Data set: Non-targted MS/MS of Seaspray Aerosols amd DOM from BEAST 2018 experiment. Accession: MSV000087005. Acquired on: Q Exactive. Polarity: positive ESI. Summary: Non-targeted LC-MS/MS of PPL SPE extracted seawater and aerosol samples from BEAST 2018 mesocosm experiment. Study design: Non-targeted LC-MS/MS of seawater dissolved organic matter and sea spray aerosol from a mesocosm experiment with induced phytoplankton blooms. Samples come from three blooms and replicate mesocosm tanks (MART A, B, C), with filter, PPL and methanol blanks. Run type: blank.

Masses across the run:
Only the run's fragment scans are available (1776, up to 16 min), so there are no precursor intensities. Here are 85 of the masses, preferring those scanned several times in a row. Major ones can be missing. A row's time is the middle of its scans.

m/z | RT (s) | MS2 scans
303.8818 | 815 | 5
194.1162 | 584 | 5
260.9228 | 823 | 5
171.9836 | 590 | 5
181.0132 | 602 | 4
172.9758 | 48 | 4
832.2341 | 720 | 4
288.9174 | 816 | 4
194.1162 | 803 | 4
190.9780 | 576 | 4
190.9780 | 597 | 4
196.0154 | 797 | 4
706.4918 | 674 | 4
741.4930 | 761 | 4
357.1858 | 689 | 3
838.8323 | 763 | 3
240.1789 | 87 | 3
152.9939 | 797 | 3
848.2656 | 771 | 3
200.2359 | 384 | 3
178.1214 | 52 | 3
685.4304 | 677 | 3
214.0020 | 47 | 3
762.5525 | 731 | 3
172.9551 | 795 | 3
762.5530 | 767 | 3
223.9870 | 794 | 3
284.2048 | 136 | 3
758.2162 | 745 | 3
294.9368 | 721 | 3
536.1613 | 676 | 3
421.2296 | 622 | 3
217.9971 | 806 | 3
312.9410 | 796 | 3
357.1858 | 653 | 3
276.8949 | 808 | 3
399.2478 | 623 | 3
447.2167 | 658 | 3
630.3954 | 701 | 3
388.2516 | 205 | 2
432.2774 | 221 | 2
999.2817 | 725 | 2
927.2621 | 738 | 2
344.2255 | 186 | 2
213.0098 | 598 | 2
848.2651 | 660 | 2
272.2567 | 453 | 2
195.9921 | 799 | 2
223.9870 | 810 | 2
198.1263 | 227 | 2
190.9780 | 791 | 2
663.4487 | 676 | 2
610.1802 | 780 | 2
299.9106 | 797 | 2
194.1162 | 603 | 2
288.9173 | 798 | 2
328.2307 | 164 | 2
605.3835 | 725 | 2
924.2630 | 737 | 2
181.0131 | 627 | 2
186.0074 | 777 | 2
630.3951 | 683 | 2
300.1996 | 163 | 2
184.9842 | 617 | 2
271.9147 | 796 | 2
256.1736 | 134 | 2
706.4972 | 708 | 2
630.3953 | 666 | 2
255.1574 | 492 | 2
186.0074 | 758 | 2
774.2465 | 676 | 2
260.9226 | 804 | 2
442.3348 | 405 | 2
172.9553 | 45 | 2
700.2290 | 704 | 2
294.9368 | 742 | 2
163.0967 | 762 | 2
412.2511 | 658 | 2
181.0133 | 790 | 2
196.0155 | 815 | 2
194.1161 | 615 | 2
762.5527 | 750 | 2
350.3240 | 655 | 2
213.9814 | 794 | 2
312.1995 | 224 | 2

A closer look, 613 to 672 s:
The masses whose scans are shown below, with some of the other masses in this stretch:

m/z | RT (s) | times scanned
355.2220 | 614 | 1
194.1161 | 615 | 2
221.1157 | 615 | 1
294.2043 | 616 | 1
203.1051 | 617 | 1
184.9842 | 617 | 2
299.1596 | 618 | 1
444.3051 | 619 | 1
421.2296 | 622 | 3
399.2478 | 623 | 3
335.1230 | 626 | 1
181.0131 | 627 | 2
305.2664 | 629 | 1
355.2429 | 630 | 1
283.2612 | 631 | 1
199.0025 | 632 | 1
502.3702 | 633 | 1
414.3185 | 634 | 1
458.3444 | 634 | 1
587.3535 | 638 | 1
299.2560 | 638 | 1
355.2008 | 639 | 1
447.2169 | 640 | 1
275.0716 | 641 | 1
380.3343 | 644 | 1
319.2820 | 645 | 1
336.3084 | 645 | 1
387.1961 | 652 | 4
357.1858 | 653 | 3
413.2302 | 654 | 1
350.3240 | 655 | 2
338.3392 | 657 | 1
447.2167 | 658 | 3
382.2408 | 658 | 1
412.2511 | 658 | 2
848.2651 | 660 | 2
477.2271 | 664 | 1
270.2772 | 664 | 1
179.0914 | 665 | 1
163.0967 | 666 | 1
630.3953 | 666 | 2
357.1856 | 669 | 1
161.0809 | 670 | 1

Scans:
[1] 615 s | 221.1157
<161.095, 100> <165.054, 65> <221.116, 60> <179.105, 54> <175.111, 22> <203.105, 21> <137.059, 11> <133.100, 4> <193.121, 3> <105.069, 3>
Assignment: Ion formula C13H17O3+; adduct and structure open. Confidence 1.00.
Peak formulas, by exact mass:
221.116: precursor
203.105: C13H15O2+ (H2O lost)
179.105: C11H15O2+ (C2H2O lost)
175.111: C12H15O+ (CH2O2 lost)
165.054: C9H9O3+ (C4H8 lost)
161.095: C11H13O+ (C2H4O2 lost)
137.059: C8H9O2+ (C5H8O lost)

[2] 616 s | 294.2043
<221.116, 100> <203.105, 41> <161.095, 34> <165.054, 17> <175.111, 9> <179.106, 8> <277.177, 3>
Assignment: Ion formula C17H28NO3+; adduct and structure open. Confidence 1.00. Class: Benzene and substituted derivatives.
Peak formulas, by exact mass:
221.116: C13H17O3+ (C4H11N lost)
179.106: C11H15O2+
175.111: C12H15O+
165.054: C9H9O3+
161.095: C11H13O+

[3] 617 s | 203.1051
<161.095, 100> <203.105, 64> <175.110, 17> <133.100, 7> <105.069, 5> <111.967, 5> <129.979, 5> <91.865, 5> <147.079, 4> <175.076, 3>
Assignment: Ion formula C13H15O2+; adduct and structure open. Confidence 1.00.
Peak formulas, by exact mass:
203.105: precursor
175.110: C12H15O+ (CO lost)
161.095: C11H13O+ (C2H2O lost)
147.079: C10H11O+ (C3H4O lost)
133.100: C10H13+ (C3H2O2 lost)
105.069: C8H9+ (C5H6O2 lost)

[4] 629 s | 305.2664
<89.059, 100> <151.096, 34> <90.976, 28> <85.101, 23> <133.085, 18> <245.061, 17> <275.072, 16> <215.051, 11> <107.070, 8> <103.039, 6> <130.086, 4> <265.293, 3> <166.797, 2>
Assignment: Tentatively 2-[2-(2-undecoxyethoxy)ethoxy]ethanol, CCCCCCCCCCCOCCOCCOCCO or a related isomer (C17H36O4, [M+H]+). Confidence 0.61. Class: Organooxygen compounds.
Peak formulas, by exact mass:
151.096: C6H15O4+
107.070: C4H11O3+
103.039: C4H7O3+
85.101: C6H13+

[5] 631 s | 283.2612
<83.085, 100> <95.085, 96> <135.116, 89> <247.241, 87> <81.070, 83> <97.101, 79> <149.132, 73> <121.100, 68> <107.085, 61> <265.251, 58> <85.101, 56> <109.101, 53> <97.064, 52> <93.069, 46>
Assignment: Ion formula C18H35O2+; adduct and structure open. Confidence 1.00.
Peak formulas, by exact mass:
265.251: C18H33O+ (H2O lost)
247.241: C18H31+ (2 H2O lost)
149.132: C11H17+
135.116: C10H15+
121.100: C9H13+
109.101: C8H13+
107.085: C8H11+
97.101: C7H13+
97.064: C6H9O+
95.085: C7H11+
93.069: C7H9+
85.101: C6H13+
83.085: C6H11+
81.070: C6H9+

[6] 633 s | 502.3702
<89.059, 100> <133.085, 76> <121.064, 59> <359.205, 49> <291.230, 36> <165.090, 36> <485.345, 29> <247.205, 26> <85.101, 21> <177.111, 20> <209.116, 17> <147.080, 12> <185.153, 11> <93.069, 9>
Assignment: Ion C27H52NO7+, likely [M+NH4]+ of C27H48O7; structure open. Confidence 0.99. Class: Benzene and substituted derivatives.
Peak formulas, by exact mass:
485.345: C27H49O7+ (NH3 lost)
359.205: C18H31O7+
247.205: C17H27O+
209.116: C12H17O3+
185.153: C11H21O2+
165.090: C10H13O2+
147.080: C10H11O+
121.064: C8H9O+
93.069: C7H9+
85.101: C6H13+
Possible structures for C27H48O7 [M+NH4]+ (probability):
CCCCCCC(C)(C)c1ccc(OCCOCCOCCOCCOCCOCCO)cc1 (0.21)
CCCCCCCCCc1ccc(OCCOCCOCCOCCOCCOCCO)cc1 (0.14)
not listed (0.65)

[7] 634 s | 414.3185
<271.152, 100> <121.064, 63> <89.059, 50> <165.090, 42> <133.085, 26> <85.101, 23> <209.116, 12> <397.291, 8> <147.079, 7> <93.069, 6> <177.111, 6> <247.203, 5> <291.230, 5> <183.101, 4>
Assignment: Ion C23H44NO5+, likely [M+NH4]+ of C23H40O5; structure open. Confidence 1.00.
Peak formulas, by exact mass:
271.152: C14H23O5+
209.116: C12H17O3+
183.101: C10H15O3+
165.090: C10H13O2+
147.079: C10H11O+
121.064: C8H9O+
93.069: C7H9+
85.101: C6H13+

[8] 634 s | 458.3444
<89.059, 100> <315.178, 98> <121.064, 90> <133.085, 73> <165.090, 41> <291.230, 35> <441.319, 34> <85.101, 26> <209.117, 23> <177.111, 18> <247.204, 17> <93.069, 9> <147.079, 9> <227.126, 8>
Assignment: Ion C25H48NO6+, likely [M+NH4]+ of C25H44O6; structure open. Confidence 1.00. Class: Benzene and substituted derivatives.
Peak formulas, by exact mass:
441.319: C25H45O6+ (NH3 lost)
315.178: C16H27O6+
247.204: C17H27O+
227.126: C12H19O4+
209.117: C12H17O3+
165.090: C10H13O2+
147.079: C10H11O+
121.064: C8H9O+
93.069: C7H9+
85.101: C6H13+
Possible structures for C25H44O6 [M+NH4]+ (probability):
CCCCCCC(C)(C)c1ccc(OCCOCCOCCOCCOCCO)cc1 (0.28)
CCCCCCCCCc1ccc(OCCOCCOCCOCCOCCO)cc1 (0.14)
not listed (0.58)

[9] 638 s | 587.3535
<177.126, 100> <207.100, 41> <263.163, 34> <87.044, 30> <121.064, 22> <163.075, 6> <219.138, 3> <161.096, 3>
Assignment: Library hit: C(COCCOC(=O)CCc1cc(C)c(O)c(C(C)(C)C)c1)OCCOC(=O)CCc1cc(C)c(O)c(C(C)(C)C)c1; C34H50O8; [M+H]+.
Peak formulas, by exact mass:
263.163: C16H23O3+
207.100: C12H15O3+
177.126: C12H17O+
163.075: C10H11O2+
121.064: C8H9O+
87.044: C4H7O2+

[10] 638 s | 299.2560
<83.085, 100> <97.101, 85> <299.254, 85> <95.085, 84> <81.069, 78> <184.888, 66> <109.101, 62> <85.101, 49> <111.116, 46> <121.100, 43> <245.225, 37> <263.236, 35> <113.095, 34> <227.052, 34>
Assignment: Ion formula C18H35O3+; adduct and structure open. Confidence 1.00.
Peak formulas, by exact mass:
299.254: precursor
263.236: C18H31O+ (2 H2O lost)
245.225: C18H29+ (3 H2O lost)
121.100: C9H13+
113.095: C7H13O+
111.116: C8H15+
109.101: C8H13+
97.101: C7H13+
95.085: C7H11+
85.101: C6H13+
83.085: C6H11+
81.069: C6H9+

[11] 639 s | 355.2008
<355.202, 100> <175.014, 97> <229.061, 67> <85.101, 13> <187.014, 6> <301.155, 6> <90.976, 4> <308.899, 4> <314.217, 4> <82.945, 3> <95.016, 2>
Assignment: Ion C19H32O4P+, likely [M+H]+ of C19H31O4P; structure open. Confidence 0.91. Class: Organic phosphoric acids and derivatives.
Peak formulas, by exact mass:
355.202: precursor
301.155: C15H26O4P+ (C4H6 lost)
229.061: C10H14O4P+
187.014: C7H8O4P+
175.014: C6H8O4P+
85.101: C6H13+

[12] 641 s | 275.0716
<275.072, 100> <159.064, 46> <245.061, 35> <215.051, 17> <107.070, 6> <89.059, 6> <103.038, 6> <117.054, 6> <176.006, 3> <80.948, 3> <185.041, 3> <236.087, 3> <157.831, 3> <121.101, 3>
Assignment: Ion formula C15H15O3S+; adduct and structure open. This scan alone may not settle the call. Confidence 0.95.
Peak formulas, by exact mass:
275.072: precursor
245.061: C14H13O2S+ (CH2O lost)
215.051: C13H11OS+ (C2H4O2 lost)
185.041: C12H9S+ (C3H6O3 lost)
117.054: C5H9O3+
103.038: C4H7O3+

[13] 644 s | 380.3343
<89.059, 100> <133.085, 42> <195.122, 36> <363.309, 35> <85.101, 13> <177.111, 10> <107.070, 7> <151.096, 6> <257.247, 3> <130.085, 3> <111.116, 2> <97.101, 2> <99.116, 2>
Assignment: Likely 3,6,9,12-Tetraoxatetracosan-1-ol, CCCCCCCCCCCCOCCOCCOCCOCCO or a close isomer (C20H42O5, [M+NH4]+). Confidence 0.83. Class: Organooxygen compounds.
Peak formulas, by exact mass:
363.309: C20H43O5+ (NH3 lost)
195.122: C8H19O5+
151.096: C6H15O4+
107.070: C4H11O3+
85.101: C6H13+

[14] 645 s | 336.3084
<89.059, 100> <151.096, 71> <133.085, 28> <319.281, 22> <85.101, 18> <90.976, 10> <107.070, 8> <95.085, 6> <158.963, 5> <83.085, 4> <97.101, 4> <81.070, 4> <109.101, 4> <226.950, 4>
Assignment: Likely Triethylene Glycol Monododecyl Ether, CCCCCCCCCCCCOCCOCCOCCO or a close isomer (C18H38O4, [M+NH4]+). Confidence 0.71. Class: Organooxygen compounds.
Peak formulas, by exact mass:
151.096: C6H15O4+
107.070: C4H11O3+
97.101: C7H13+
95.085: C7H11+
85.101: C6H13+
83.085: C6H11+

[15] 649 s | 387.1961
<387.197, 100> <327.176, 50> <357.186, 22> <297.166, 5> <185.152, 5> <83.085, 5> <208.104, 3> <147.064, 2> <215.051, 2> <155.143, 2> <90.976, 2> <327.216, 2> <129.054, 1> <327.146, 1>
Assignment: Tentative composition C17H32NaO8+. Confidence 0.70.
Peak formulas, by exact mass:
387.197: precursor
357.186: C16H30NaO7+ (CH2O lost)
327.176: C15H28NaO6+ (C2H4O2 lost)
297.166: C14H26NaO5+ (C3H6O3 lost)
215.051: C7H12NaO6+
185.152: C11H21O2+
155.143: C10H19O+
147.064: C6H11O4+
83.085: C6H11+

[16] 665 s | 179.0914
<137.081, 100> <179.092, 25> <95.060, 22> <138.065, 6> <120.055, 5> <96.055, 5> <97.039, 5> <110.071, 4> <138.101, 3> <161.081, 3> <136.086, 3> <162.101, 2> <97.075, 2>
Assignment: Ion formula C8H11N4O+; adduct and structure open. Confidence 1.00.
Peak formulas, by exact mass:
179.092: precursor
138.065: C6H8N3O+ (C2H3N lost)
137.081: C6H9N4+ (C2H2O lost)
120.055: C6H6N3+ (C2H5NO lost)
110.071: C5H8N3+ (C3H3NO lost)
97.039: C4H5N2O+ (C4H6N2 lost)
96.055: C4H6N3+ (C4H5NO lost)
95.060: C5H7N2+ (C3H4N2O lost)

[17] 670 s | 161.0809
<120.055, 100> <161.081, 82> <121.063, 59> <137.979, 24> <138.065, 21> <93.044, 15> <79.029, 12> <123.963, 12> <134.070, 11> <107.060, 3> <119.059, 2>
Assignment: Ion formula C8H9N4+; adduct and structure open. Confidence 1.00.
Peak formulas, by exact mass:
161.081: precursor
134.070: C7H8N3+ (HCN lost)
121.063: C6H7N3+•
120.055: C6H6N3+ (C2H3N lost)
93.044: C5H5N2+ (C3H4N2 lost)
79.029: C4H3N2+ (C4H6N2 lost)

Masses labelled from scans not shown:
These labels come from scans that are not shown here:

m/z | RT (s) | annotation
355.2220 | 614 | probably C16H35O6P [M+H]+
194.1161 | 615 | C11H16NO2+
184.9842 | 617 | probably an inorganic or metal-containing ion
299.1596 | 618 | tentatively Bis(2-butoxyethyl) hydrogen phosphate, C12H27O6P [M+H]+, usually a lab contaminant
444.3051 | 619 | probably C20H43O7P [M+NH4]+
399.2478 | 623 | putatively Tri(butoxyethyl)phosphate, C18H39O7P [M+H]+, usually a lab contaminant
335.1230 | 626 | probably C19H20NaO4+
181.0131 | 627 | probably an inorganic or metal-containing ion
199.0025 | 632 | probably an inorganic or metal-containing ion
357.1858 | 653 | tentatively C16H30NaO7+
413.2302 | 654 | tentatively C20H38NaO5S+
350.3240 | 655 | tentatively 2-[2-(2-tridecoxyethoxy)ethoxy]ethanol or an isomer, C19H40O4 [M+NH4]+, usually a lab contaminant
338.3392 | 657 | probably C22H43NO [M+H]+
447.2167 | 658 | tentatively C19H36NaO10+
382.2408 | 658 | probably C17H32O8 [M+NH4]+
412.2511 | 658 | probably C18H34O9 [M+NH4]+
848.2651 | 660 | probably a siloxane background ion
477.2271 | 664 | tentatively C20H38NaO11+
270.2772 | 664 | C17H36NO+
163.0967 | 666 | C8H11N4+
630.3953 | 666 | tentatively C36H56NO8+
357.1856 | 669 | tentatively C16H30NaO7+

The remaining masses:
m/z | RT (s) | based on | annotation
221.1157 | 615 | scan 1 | C13H17O3+
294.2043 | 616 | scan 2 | C17H28NO3+
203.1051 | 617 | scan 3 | C13H15O2+
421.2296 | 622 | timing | probably [M+Na]+ of the molecule that gives 399.2478 (putatively Tri(butoxyethyl)phosphate), usually a lab contaminant
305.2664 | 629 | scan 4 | tentatively 2-[2-(2-undecoxyethoxy)ethoxy]ethanol or an isomer, C17H36O4 [M+H]+, usually a lab contaminant
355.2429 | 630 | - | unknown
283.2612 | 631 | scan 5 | C18H35O2+
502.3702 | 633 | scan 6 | probably C27H48O7 [M+NH4]+
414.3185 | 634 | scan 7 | probably C23H40O5 [M+NH4]+
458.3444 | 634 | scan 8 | probably C25H44O6 [M+NH4]+
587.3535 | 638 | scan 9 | putatively Cc1cc(CCC(=O)OCCOCCOCCOC(=O)CCc2cc(C)c(O)c(C(C)(C)C)c2)cc(C(C)(C)C)c1O, C34H50O8 [M+H]+, usually a lab contaminant
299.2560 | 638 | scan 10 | C18H35O3+
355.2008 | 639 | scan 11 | probably C19H31O4P [M+H]+
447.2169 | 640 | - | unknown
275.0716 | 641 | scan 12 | probably C15H15O3S+
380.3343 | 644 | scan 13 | likely 3,6,9,12-Tetraoxatetracosan-1-ol or an isomer, C20H42O5 [M+NH4]+, usually a lab contaminant
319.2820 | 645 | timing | probably [M+H]+ of the molecule that gives 336.3084 (likely Triethylene Glycol Monododecyl Ether or an isomer), usually a lab contaminant
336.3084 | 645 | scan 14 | likely Triethylene Glycol Monododecyl Ether or an isomer, C18H38O4 [M+NH4]+, usually a lab contaminant
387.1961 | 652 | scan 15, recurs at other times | tentatively C17H32NaO8+ (perhaps background, or a peak's tail)
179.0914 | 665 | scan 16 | C8H11N4O+
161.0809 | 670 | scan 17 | C8H9N4+

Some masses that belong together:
- At 623 s, 2 masses probably come from one molecule, putatively Tri(butoxyethyl)phosphate (C18H39O7P), usually a lab contaminant: 399.2478 [M+H]+ and 421.2296 [M+Na]+.
- At 645 s, 2 masses probably come from one molecule, likely Triethylene Glycol Monododecyl Ether or an isomer (C18H38O4), usually a lab contaminant: 336.3084 [M+NH4]+ and 319.2820 [M+H]+.